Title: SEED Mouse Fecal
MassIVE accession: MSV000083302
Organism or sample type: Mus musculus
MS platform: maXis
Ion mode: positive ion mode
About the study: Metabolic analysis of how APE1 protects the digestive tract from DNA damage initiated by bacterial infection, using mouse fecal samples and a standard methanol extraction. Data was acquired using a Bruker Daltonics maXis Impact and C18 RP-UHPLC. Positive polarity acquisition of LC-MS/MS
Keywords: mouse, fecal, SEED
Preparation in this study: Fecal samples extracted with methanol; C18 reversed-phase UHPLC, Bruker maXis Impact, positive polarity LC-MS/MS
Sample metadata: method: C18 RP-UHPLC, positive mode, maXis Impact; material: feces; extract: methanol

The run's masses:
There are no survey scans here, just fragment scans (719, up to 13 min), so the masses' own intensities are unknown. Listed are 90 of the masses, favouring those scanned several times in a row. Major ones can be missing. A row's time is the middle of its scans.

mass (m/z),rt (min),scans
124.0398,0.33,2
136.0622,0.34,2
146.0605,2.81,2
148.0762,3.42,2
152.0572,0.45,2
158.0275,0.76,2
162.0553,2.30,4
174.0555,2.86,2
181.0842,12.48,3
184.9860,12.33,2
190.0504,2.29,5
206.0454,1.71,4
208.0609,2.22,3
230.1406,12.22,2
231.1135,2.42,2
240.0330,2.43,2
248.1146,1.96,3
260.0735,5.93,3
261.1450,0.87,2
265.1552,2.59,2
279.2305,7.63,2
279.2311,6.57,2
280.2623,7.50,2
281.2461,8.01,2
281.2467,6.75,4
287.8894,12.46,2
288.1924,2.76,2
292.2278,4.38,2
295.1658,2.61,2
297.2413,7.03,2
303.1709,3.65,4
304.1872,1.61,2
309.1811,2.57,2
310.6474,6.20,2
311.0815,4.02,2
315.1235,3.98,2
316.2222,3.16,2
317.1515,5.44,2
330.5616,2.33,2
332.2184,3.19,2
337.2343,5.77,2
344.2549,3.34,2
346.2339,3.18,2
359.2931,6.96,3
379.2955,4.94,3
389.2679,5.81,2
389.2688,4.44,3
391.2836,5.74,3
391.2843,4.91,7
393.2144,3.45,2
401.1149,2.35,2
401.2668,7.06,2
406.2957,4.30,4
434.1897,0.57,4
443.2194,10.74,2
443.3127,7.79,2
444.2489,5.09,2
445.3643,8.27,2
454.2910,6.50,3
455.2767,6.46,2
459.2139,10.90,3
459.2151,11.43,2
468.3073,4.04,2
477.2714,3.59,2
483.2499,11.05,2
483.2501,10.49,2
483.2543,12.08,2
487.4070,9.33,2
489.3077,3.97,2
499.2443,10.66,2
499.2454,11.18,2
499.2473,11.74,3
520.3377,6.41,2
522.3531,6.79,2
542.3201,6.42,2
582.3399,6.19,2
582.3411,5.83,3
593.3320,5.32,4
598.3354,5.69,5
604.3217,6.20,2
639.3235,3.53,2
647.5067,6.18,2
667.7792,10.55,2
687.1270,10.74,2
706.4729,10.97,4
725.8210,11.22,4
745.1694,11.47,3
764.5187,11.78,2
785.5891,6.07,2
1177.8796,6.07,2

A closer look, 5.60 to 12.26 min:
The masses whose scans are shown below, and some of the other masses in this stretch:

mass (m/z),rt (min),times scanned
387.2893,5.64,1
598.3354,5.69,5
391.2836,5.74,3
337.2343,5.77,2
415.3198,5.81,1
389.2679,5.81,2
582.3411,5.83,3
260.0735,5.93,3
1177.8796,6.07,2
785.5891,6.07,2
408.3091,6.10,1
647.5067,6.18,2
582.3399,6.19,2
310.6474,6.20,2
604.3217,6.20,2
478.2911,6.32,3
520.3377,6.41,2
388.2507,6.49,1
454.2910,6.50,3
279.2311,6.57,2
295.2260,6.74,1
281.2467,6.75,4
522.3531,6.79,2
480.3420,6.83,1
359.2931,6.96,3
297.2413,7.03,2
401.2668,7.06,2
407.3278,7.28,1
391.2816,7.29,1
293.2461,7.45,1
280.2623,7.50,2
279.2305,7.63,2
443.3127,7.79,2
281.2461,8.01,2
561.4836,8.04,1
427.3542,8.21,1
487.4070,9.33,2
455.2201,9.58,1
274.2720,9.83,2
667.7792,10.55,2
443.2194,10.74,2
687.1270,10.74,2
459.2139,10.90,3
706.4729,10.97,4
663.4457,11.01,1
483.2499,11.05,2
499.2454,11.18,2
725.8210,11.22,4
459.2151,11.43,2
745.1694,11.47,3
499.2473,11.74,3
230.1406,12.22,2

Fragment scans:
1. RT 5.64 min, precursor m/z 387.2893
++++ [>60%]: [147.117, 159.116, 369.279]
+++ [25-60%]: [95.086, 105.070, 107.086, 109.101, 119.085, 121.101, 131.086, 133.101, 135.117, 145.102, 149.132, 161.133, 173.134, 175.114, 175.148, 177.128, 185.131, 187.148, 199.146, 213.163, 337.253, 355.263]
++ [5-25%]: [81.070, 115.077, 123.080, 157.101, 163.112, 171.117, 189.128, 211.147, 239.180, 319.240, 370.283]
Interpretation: Composition C25H39O3+; not identified further. Confidence 1.00. Likely class: Steroids and steroid derivatives.
Peaks: 81.070 = C6H9+; 95.086 = C7H11+; 105.070 = C8H9+; 107.086 = C8H11+; 109.101 = C8H13+; 115.077 = C6H11O2+; 119.085 = C9H11+; 121.101 = C9H13+; 123.080 = C8H11O+; 131.086 = C10H11+; 133.101 = C10H13+; 135.117 = C10H15+; 145.102 = C11H13+; 147.117 = C11H15+; 149.132 = C11H17+; 157.101 = C12H13+; 159.116 = C12H15+; 161.133 = C12H17+; 163.112 = C11H15O+; 171.117 = C13H15+; 173.134 = C13H17+; 175.114 = C12H15O+; 175.148 = C13H19+; 177.128 = C12H17O+; 185.131 = C14H17+; 187.148 = C14H19+; 189.128 = C13H17O+; 199.146 = C15H19+; 211.147 = C16H19+; 213.163 = C16H21+; 239.180 = C18H23+; 319.240 = C24H31+; 337.253 = C24H33O+; 355.263 = C24H35O2+ (CH4O lost); 369.279 = C25H37O2+ (H2O lost)

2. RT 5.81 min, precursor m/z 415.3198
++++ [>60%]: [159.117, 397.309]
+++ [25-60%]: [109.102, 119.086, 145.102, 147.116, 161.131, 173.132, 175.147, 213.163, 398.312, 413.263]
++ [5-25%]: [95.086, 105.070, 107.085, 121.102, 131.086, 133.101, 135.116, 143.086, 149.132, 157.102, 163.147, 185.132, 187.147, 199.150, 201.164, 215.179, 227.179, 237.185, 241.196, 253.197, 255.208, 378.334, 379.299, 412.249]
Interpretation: Composition C27H43O3+; not identified further. Confidence 0.98. Likely class: Steroids and steroid derivatives.
Peaks: 95.086 = C7H11+; 105.070 = C8H9+; 107.085 = C8H11+; 109.102 = C8H13+; 119.086 = C9H11+; 121.102 = C9H13+; 131.086 = C10H11+; 133.101 = C10H13+; 135.116 = C10H15+; 143.086 = C11H11+; 145.102 = C11H13+; 147.116 = C11H15+; 149.132 = C11H17+; 157.102 = C12H13+; 159.117 = C12H15+; 161.131 = C12H17+; 163.147 = C12H19+; 173.132 = C13H17+; 175.147 = C13H19+; 185.132 = C14H17+; 187.147 = C14H19+; 199.150 = C15H19+; 201.164 = C15H21+; 213.163 = C16H21+; 215.179 = C16H23+; 227.179 = C17H23+; 237.185 = C15H25O2+; 241.196 = C18H25+; 253.197 = C19H25+; 255.208 = C19H27+; 379.299 = C27H39O+ (2 H2O lost); 397.309 = C27H41O2+ (H2O lost)
Candidates for C27H46O5 [M+H-2H2O]+, with the chance of each: 1beta,3alpha,7alpha-trihydroxy-5beta-cholestan-26-oic acid, CC(CCCC(C)C1CCC2C3C(O)CC4CC(O)CC(O)C4(C)C3CCC12C)C(=O)O (0.08); CC(CCCC(C)C1CC(O)C2C3C(O)CC4CC(O)CCC4(C)C3CCC12C)C(=O)O (0.05); something else (0.87)

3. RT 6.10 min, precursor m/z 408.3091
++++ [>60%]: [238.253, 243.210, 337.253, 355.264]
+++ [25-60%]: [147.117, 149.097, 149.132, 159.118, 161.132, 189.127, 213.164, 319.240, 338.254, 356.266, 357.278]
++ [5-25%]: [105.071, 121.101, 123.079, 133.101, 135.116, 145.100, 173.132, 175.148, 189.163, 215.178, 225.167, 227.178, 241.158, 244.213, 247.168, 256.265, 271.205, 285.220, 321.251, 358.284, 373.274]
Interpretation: Composition C24H42NO4+; not identified further. Confidence 1.00. Likely class: Steroids and steroid derivatives.
Peaks: 105.071 = C8H9+; 121.101 = C9H13+; 123.079 = C8H11O+; 133.101 = C10H13+; 135.116 = C10H15+; 145.100 = C11H13+; 147.117 = C11H15+; 149.097 = C10H13O+; 149.132 = C11H17+; 159.118 = C12H15+; 161.132 = C12H17+; 173.132 = C13H17+; 175.148 = C13H19+; 189.127 = C13H17O+; 189.163 = C14H21+; 213.164 = C16H21+; 215.178 = C16H23+; 238.253 = C16H32N+; 243.210 = C18H27+; 247.168 = C16H23O2+; 256.265 = C16H34NO+; 319.240 = C24H31+; 337.253 = C24H33O+; 355.264 = C24H35O2+ (2 H2O + NH3 lost); 373.274 = C24H37O3+ (H2O + NH3 lost)

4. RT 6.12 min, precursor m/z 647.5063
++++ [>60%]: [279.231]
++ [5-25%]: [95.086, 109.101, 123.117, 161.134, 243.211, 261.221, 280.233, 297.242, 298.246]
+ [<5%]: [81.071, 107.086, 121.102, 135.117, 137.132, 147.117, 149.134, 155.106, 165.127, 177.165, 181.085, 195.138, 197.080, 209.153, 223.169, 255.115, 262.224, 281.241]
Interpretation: Best ion formula, uncertain: C36H71O9+. Confidence 0.57.
Peaks: 95.086 = C7H11+; 109.101 = C8H13+; 123.117 = C9H15+; 135.117 = C10H15+; 137.132 = C10H17+; 161.134 = C12H17+; 243.211 = C18H27+; 261.221 = C18H29O+; 279.231 = C18H31O2+; 297.242 = C18H33O3+

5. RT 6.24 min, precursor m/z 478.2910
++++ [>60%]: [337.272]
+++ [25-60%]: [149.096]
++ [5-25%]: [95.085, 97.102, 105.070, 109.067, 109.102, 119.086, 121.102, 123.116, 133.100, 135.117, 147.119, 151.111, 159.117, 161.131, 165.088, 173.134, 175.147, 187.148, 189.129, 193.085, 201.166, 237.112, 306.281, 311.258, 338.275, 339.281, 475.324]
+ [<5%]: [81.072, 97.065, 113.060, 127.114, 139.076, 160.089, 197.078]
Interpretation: Lipid: LPE 18:2 (C23H44NO7P, [M+H]+).
Peaks: 81.072 = C6H9+; 95.085 = C7H11+; 97.065 = C6H9O+; 97.102 = C7H13+; 105.070 = C8H9+; 109.102 = C8H13+; 113.060 = C6H9O2+; 119.086 = C9H11+; 121.102 = C9H13+; 123.116 = C9H15+; 127.114 = C8H15O+; 133.100 = C10H13+; 135.117 = C10H15+; 139.076 = C8H11O2+; 149.096 = C10H13O+; 151.111 = C10H15O+; 159.117 = C12H15+; 161.131 = C12H17+; 173.134 = C13H17+; 175.147 = C13H19+; 187.148 = C14H19+; 189.129 = C13H17O+; 193.085 = C11H13O3+; 201.166 = C15H21+; 237.112 = C13H17O4+; 306.281 = C20H36NO+; 311.258 = C19H35O3+; 337.272 = C21H37O3+

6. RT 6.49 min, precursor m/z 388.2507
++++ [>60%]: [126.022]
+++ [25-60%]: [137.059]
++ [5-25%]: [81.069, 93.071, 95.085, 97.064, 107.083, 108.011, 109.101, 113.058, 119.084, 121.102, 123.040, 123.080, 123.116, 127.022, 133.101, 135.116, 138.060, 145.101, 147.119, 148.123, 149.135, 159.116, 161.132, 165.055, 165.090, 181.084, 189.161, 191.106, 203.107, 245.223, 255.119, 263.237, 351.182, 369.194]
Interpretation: Tentative: FA 18:2 amide of taurine (C20H37NO4S, [M+H]+).
Peaks: 81.069 = C6H9+; 93.071 = C7H9+; 95.085 = C7H11+; 97.064 = C6H9O+; 108.011 = C2H6NO2S+; 109.101 = C8H13+; 119.084 = C9H11+; 121.102 = C9H13+; 123.080 = C8H11O+; 123.116 = C9H15+; 126.022 = C2H8NO3S+; 133.101 = C10H13+; 135.116 = C10H15+; 147.119 = C8H19S+; 161.132 = C12H17+; 263.237 = C18H31O+

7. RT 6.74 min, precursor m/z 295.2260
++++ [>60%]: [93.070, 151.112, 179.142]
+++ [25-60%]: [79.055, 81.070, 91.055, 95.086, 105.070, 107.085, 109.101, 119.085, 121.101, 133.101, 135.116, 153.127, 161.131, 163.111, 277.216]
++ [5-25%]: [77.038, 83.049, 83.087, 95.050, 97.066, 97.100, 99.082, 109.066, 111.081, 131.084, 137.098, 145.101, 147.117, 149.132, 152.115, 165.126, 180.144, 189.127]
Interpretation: Ion C18H31O3+, likely [M+H]+ of C18H30O3; structure open. Confidence 0.92.
Peaks: 77.038 = C6H5+; 79.055 = C6H7+; 81.070 = C6H9+; 83.049 = C5H7O+; 83.087 = C6H11+; 91.055 = C7H7+; 93.070 = C7H9+; 95.050 = C6H7O+; 95.086 = C7H11+; 97.066 = C6H9O+; 97.100 = C7H13+; 99.082 = C6H11O+; 105.070 = C8H9+; 107.085 = C8H11+; 109.066 = C7H9O+; 109.101 = C8H13+; 111.081 = C7H11O+; 119.085 = C9H11+; 121.101 = C9H13+; 131.084 = C10H11+; 133.101 = C10H13+; 135.116 = C10H15+; 137.098 = C9H13O+; 145.101 = C11H13+; 147.117 = C11H15+; 149.132 = C11H17+; 151.112 = C10H15O+; 153.127 = C10H17O+; 161.131 = C12H17+; 163.111 = C11H15O+; 165.126 = C11H17O+; 179.142 = C12H19O+; 277.216 = C18H29O2+ (H2O lost)

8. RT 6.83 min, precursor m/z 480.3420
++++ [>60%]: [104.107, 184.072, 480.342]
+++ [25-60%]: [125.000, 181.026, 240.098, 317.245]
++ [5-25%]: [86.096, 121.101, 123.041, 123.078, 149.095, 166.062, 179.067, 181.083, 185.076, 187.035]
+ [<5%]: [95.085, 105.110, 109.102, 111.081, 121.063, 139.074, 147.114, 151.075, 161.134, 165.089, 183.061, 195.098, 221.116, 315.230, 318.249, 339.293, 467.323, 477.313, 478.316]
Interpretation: [M+H]+ of C24H50NO6P. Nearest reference: LPC O-16:1; the fit is partial. The chain is known only by its carbons and double bonds.
Peaks: 86.096 = C5H12N+; 95.085 = C7H11+; 104.107 = C5H14NO+; 125.000 = C2H6O4P+; 166.062 = C5H13NO3P+; 181.026 = C5H10O5P+; 184.072 = C5H15NO4P+; 240.098 = C8H19NO5P+; 339.293 = C21H39O3+; 480.342 = C24H51NO6P+ precursor

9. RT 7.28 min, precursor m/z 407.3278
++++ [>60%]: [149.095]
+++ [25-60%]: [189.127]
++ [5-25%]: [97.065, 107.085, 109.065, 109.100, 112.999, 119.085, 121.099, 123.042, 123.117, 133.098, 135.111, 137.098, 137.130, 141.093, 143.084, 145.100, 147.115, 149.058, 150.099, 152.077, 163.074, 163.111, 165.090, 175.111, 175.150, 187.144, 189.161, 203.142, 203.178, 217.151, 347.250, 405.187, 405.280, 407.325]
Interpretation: Best ion formula, uncertain: C24H43N2O3+. Confidence 0.66.
Peaks: 97.065 = C6H9O+; 107.085 = C8H11+; 109.065 = C7H9O+; 109.100 = C8H13+; 112.999 = C3HN2O3+; 119.085 = C9H11+; 121.099 = C4H13N2O2+; 123.042 = C7H7O2+; 123.117 = C9H15+; 133.098 = C5H13N2O2+; 135.111 = C5H15N2O2+; 143.084 = C11H11+; 145.100 = C11H13+; 147.115 = C6H15N2O2+; 149.058 = C9H9O2+; 149.095 = C10H13O+; 163.074 = C10H11O2+; 163.111 = C11H15O+; 165.090 = C10H13O2+; 175.111 = C12H15O+; 175.150 = C13H19+; 187.144 = C9H19N2O2+; 189.127 = C13H17O+; 189.161 = C9H21N2O2+; 203.142 = C14H19O+; 203.178 = C15H23+; 407.325 = C24H43N2O3+ precursor

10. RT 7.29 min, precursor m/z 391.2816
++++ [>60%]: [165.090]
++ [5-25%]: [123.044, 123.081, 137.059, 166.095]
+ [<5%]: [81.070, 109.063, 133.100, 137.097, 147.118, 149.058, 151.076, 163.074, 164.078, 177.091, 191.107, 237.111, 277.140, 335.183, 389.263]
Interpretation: [M+H]+ of C24H38O4; best candidate, uncertain: 9'-Carboxy-alpha-chromanol, Cc1c(C)c2c(c(C)c1O)CCC(C)(CCCC(C)CCCC(C)C(=O)O)O2. Confidence 0.50.
Peaks: 123.044 = C7H7O2+; 123.081 = C8H11O+; 137.059 = C8H9O2+; 165.090 = C10H13O2+
Candidates for C24H38O4 [M+H]+, with the chance of each: 9'-Carboxy-alpha-chromanol, Cc1c(C)c2c(c(C)c1O)CCC(C)(CCCC(C)CCCC(C)C(=O)O)O2 (0.50); something else (0.50)

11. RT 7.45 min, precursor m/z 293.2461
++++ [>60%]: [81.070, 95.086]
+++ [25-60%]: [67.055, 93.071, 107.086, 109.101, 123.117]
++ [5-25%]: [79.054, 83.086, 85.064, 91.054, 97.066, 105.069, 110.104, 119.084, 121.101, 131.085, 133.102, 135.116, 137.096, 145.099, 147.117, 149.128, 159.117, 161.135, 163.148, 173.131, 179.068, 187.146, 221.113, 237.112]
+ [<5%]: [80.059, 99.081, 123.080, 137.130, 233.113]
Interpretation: Ion C19H33O2+, likely [M+H]+ of C19H32O2; structure open. Confidence 0.91. Likely class: Fatty Acyls.
Peaks: 67.055 = C5H7+; 79.054 = C6H7+; 81.070 = C6H9+; 83.086 = C6H11+; 85.064 = C5H9O+; 91.054 = C7H7+; 93.071 = C7H9+; 95.086 = C7H11+; 97.066 = C6H9O+; 99.081 = C6H11O+; 105.069 = C8H9+; 107.086 = C8H11+; 109.101 = C8H13+; 119.084 = C9H11+; 121.101 = C9H13+; 123.080 = C8H11O+; 123.117 = C9H15+; 131.085 = C10H11+; 133.102 = C10H13+; 135.116 = C10H15+; 137.096 = C9H13O+; 145.099 = C11H13+; 147.117 = C11H15+; 159.117 = C12H15+; 163.148 = C12H19+

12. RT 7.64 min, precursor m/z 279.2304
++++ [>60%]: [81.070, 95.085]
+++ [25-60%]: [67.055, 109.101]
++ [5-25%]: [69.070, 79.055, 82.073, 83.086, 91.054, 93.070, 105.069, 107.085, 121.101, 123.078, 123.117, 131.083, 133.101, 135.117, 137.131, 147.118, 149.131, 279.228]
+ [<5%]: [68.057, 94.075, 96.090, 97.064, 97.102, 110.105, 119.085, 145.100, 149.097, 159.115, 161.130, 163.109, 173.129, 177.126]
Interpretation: Composition C18H31O2+; not identified further. Confidence 1.00. Likely class: Fatty Acyls.
Peaks: 67.055 = C5H7+; 69.070 = C5H9+; 79.055 = C6H7+; 81.070 = C6H9+; 83.086 = C6H11+; 91.054 = C7H7+; 93.070 = C7H9+; 95.085 = C7H11+; 105.069 = C8H9+; 107.085 = C8H11+; 109.101 = C8H13+; 119.085 = C9H11+; 121.101 = C9H13+; 123.117 = C9H15+; 133.101 = C10H13+; 135.117 = C10H15+; 137.131 = C10H17+; 145.100 = C11H13+; 147.118 = C11H15+; 149.131 = C11H17+

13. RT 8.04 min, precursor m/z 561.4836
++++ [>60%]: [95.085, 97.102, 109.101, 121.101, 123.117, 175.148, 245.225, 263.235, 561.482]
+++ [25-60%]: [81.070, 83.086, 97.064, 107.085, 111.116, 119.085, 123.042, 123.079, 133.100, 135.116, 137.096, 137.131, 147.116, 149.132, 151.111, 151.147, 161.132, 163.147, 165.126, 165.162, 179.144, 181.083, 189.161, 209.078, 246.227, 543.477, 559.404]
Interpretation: Composition C36H65O4+; not identified further. Confidence 1.00. Likely class: Fatty Acyls.
Peaks: 81.070 = C6H9+; 83.086 = C6H11+; 95.085 = C7H11+; 97.064 = C6H9O+; 97.102 = C7H13+; 107.085 = C8H11+; 109.101 = C8H13+; 111.116 = C8H15+; 119.085 = C9H11+; 121.101 = C9H13+; 123.079 = C8H11O+; 123.117 = C9H15+; 133.100 = C10H13+; 135.116 = C10H15+; 137.096 = C9H13O+; 137.131 = C10H17+; 147.116 = C11H15+; 149.132 = C11H17+; 151.111 = C10H15O+; 151.147 = C11H19+; 161.132 = C12H17+; 163.147 = C12H19+; 165.126 = C11H17O+; 165.162 = C12H21+; 175.148 = C13H19+; 179.144 = C12H19O+; 245.225 = C18H29+; 263.235 = C18H31O+; 543.477 = C36H63O3+ (H2O lost); 561.482 = C36H65O4+ precursor

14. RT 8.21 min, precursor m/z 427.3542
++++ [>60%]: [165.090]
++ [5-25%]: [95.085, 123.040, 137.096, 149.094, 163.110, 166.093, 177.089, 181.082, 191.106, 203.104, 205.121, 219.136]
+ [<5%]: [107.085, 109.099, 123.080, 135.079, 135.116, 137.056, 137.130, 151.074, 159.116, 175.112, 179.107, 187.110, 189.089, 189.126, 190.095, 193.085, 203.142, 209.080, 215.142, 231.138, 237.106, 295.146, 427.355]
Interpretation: Composition C29H47O2+; not identified further. Confidence 0.94.
Peaks: 95.085 = C7H11+; 137.096 = C9H13O+; 149.094 = C10H13O+; 163.110 = C11H15O+; 165.090 = C10H13O2+; 177.089 = C11H13O2+; 191.106 = C12H15O2+; 205.121 = C13H17O2+; 219.136 = C14H19O2+; 427.355 = C29H47O2+ precursor
Candidates for C29H46O2 [M+H]+, with the chance of each: CC(C)=CCCC(C)=CCCC(C)CCCC1(C)CCc2c(C)c(O)c(C)c(C)c2O1 (0.48); something else (0.52)

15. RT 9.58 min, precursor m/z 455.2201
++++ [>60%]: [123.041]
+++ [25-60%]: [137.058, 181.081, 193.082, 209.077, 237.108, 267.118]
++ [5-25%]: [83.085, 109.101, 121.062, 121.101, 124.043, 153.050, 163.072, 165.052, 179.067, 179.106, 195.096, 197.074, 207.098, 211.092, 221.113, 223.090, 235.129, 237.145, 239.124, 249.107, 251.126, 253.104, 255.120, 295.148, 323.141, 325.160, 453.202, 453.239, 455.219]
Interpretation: Ion C21H36NaO9+, likely [M+Na]+ of C21H36O9; structure open. Confidence 0.88.
Peaks: 83.085 = C6H11+; 121.062 = C6H10NaO+; 121.101 = C9H13+; 123.041 = C5H8NaO2+; 153.050 = C6H10NaO3+; 163.072 = C8H12NaO2+; 165.052 = C7H10NaO3+; 179.067 = C8H12NaO3+; 193.082 = C9H14NaO3+; 207.098 = C10H16NaO3+; 209.077 = C9H14NaO4+; 211.092 = C9H16NaO4+; 221.113 = C11H18NaO3+; 235.129 = C12H20NaO3+; 237.108 = C11H18NaO4+; 237.145 = C12H22NaO3+; 239.124 = C11H20NaO4+; 249.107 = C12H18NaO4+; 253.104 = C11H18NaO5+; 267.118 = C12H20NaO5+; 325.160 = C15H26NaO6+

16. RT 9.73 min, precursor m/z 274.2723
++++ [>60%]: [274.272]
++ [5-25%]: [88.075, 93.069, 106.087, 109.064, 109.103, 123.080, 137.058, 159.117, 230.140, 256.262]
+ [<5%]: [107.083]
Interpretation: Best ion formula, uncertain: C16H36NO2+.

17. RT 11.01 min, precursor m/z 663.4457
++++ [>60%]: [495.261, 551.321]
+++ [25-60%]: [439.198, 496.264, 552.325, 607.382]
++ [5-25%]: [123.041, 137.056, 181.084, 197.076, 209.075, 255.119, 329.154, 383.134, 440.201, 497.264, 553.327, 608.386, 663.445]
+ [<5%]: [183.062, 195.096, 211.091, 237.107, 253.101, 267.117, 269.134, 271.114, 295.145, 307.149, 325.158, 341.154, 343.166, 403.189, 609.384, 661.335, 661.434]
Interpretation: Likely Tris(2,4-di-tert-butylphenyl)phosphate, CC(C)(C)c1ccc(OP(=O)(Oc2ccc(C(C)(C)C)cc2C(C)(C)C)Oc2ccc(C(C)(C)C)cc2C(C)(C)C)c(C(C)(C)C)c1 (C42H63O4P, [M+H]+). Some main peaks are unassigned, so the spectrum may be mixed.

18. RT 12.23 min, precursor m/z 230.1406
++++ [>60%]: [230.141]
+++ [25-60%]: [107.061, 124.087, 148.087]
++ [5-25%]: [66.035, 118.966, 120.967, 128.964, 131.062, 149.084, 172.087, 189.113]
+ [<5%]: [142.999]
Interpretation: Composition C12H16N5+; not identified further. Confidence 1.00. Likely class: Diazines.
Peaks: 66.035 = C4H4N+; 107.061 = C6H7N2+; 124.087 = C6H10N3+; 131.062 = C8H7N2+ (C4H9N3 lost); 148.087 = C8H10N3+ (C4H6N2 lost); 172.087 = C10H10N3+ (C2H6N2 lost); 189.113 = C10H13N4+ (C2H3N lost); 230.141 = C12H16N5+ precursor

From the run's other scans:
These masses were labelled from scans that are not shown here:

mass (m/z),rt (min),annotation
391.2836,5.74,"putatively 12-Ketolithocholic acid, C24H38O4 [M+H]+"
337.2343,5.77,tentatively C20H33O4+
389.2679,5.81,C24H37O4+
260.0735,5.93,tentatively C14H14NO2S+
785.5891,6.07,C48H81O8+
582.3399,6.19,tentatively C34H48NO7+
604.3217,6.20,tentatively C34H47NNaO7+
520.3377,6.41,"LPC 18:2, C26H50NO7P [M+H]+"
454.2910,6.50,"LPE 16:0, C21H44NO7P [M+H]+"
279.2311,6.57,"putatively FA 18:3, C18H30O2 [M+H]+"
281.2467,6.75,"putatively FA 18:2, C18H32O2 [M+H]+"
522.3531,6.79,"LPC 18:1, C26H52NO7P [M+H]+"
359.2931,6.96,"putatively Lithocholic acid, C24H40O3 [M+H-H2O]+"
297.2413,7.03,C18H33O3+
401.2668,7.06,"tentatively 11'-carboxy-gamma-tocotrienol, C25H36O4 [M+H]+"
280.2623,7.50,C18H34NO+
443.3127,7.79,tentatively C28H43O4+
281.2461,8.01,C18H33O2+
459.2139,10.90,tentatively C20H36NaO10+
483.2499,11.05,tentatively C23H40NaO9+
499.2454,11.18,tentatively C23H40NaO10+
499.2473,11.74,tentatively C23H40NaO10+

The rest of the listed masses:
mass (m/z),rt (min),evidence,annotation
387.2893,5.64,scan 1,C25H39O3+
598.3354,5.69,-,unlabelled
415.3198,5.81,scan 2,C27H43O3+
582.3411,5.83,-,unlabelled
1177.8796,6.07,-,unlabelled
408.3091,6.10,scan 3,C24H42NO4+
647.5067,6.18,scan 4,tentatively C36H71O9+
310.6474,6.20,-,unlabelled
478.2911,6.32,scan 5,"LPE 18:2, C23H44NO7P [M+H]+"
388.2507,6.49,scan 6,"tentatively FA 18:2 amide of taurine or an isomer, C20H37NO4S [M+H]+"
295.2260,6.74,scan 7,probably C18H30O3 [M+H]+
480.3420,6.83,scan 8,"tentatively LPC O-16:1 or an isomer, C24H50NO6P [M+H]+"
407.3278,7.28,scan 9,tentatively C24H43N2O3+
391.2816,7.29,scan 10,"tentatively 9'-Carboxy-alpha-chromanol, C24H38O4 [M+H]+"
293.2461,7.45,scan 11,probably C19H32O2 [M+H]+
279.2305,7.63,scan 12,C18H31O2+
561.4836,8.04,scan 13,C36H65O4+
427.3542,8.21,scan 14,C29H47O2+
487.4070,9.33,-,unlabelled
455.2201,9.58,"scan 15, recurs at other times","probably C21H36O9 [M+Na]+ (perhaps background, or a peak's tail)"
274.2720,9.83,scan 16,tentatively C16H36NO2+
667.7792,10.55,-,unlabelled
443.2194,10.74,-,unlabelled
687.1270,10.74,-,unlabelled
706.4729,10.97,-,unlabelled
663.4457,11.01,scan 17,"likely Tris(2,4-di-tert-butylphenyl)phosphate, C42H63O4P [M+H]+ (the spectrum may be mixed), usually a lab contaminant"
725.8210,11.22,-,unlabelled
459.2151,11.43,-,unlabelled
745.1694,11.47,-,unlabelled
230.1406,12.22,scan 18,C12H16N5+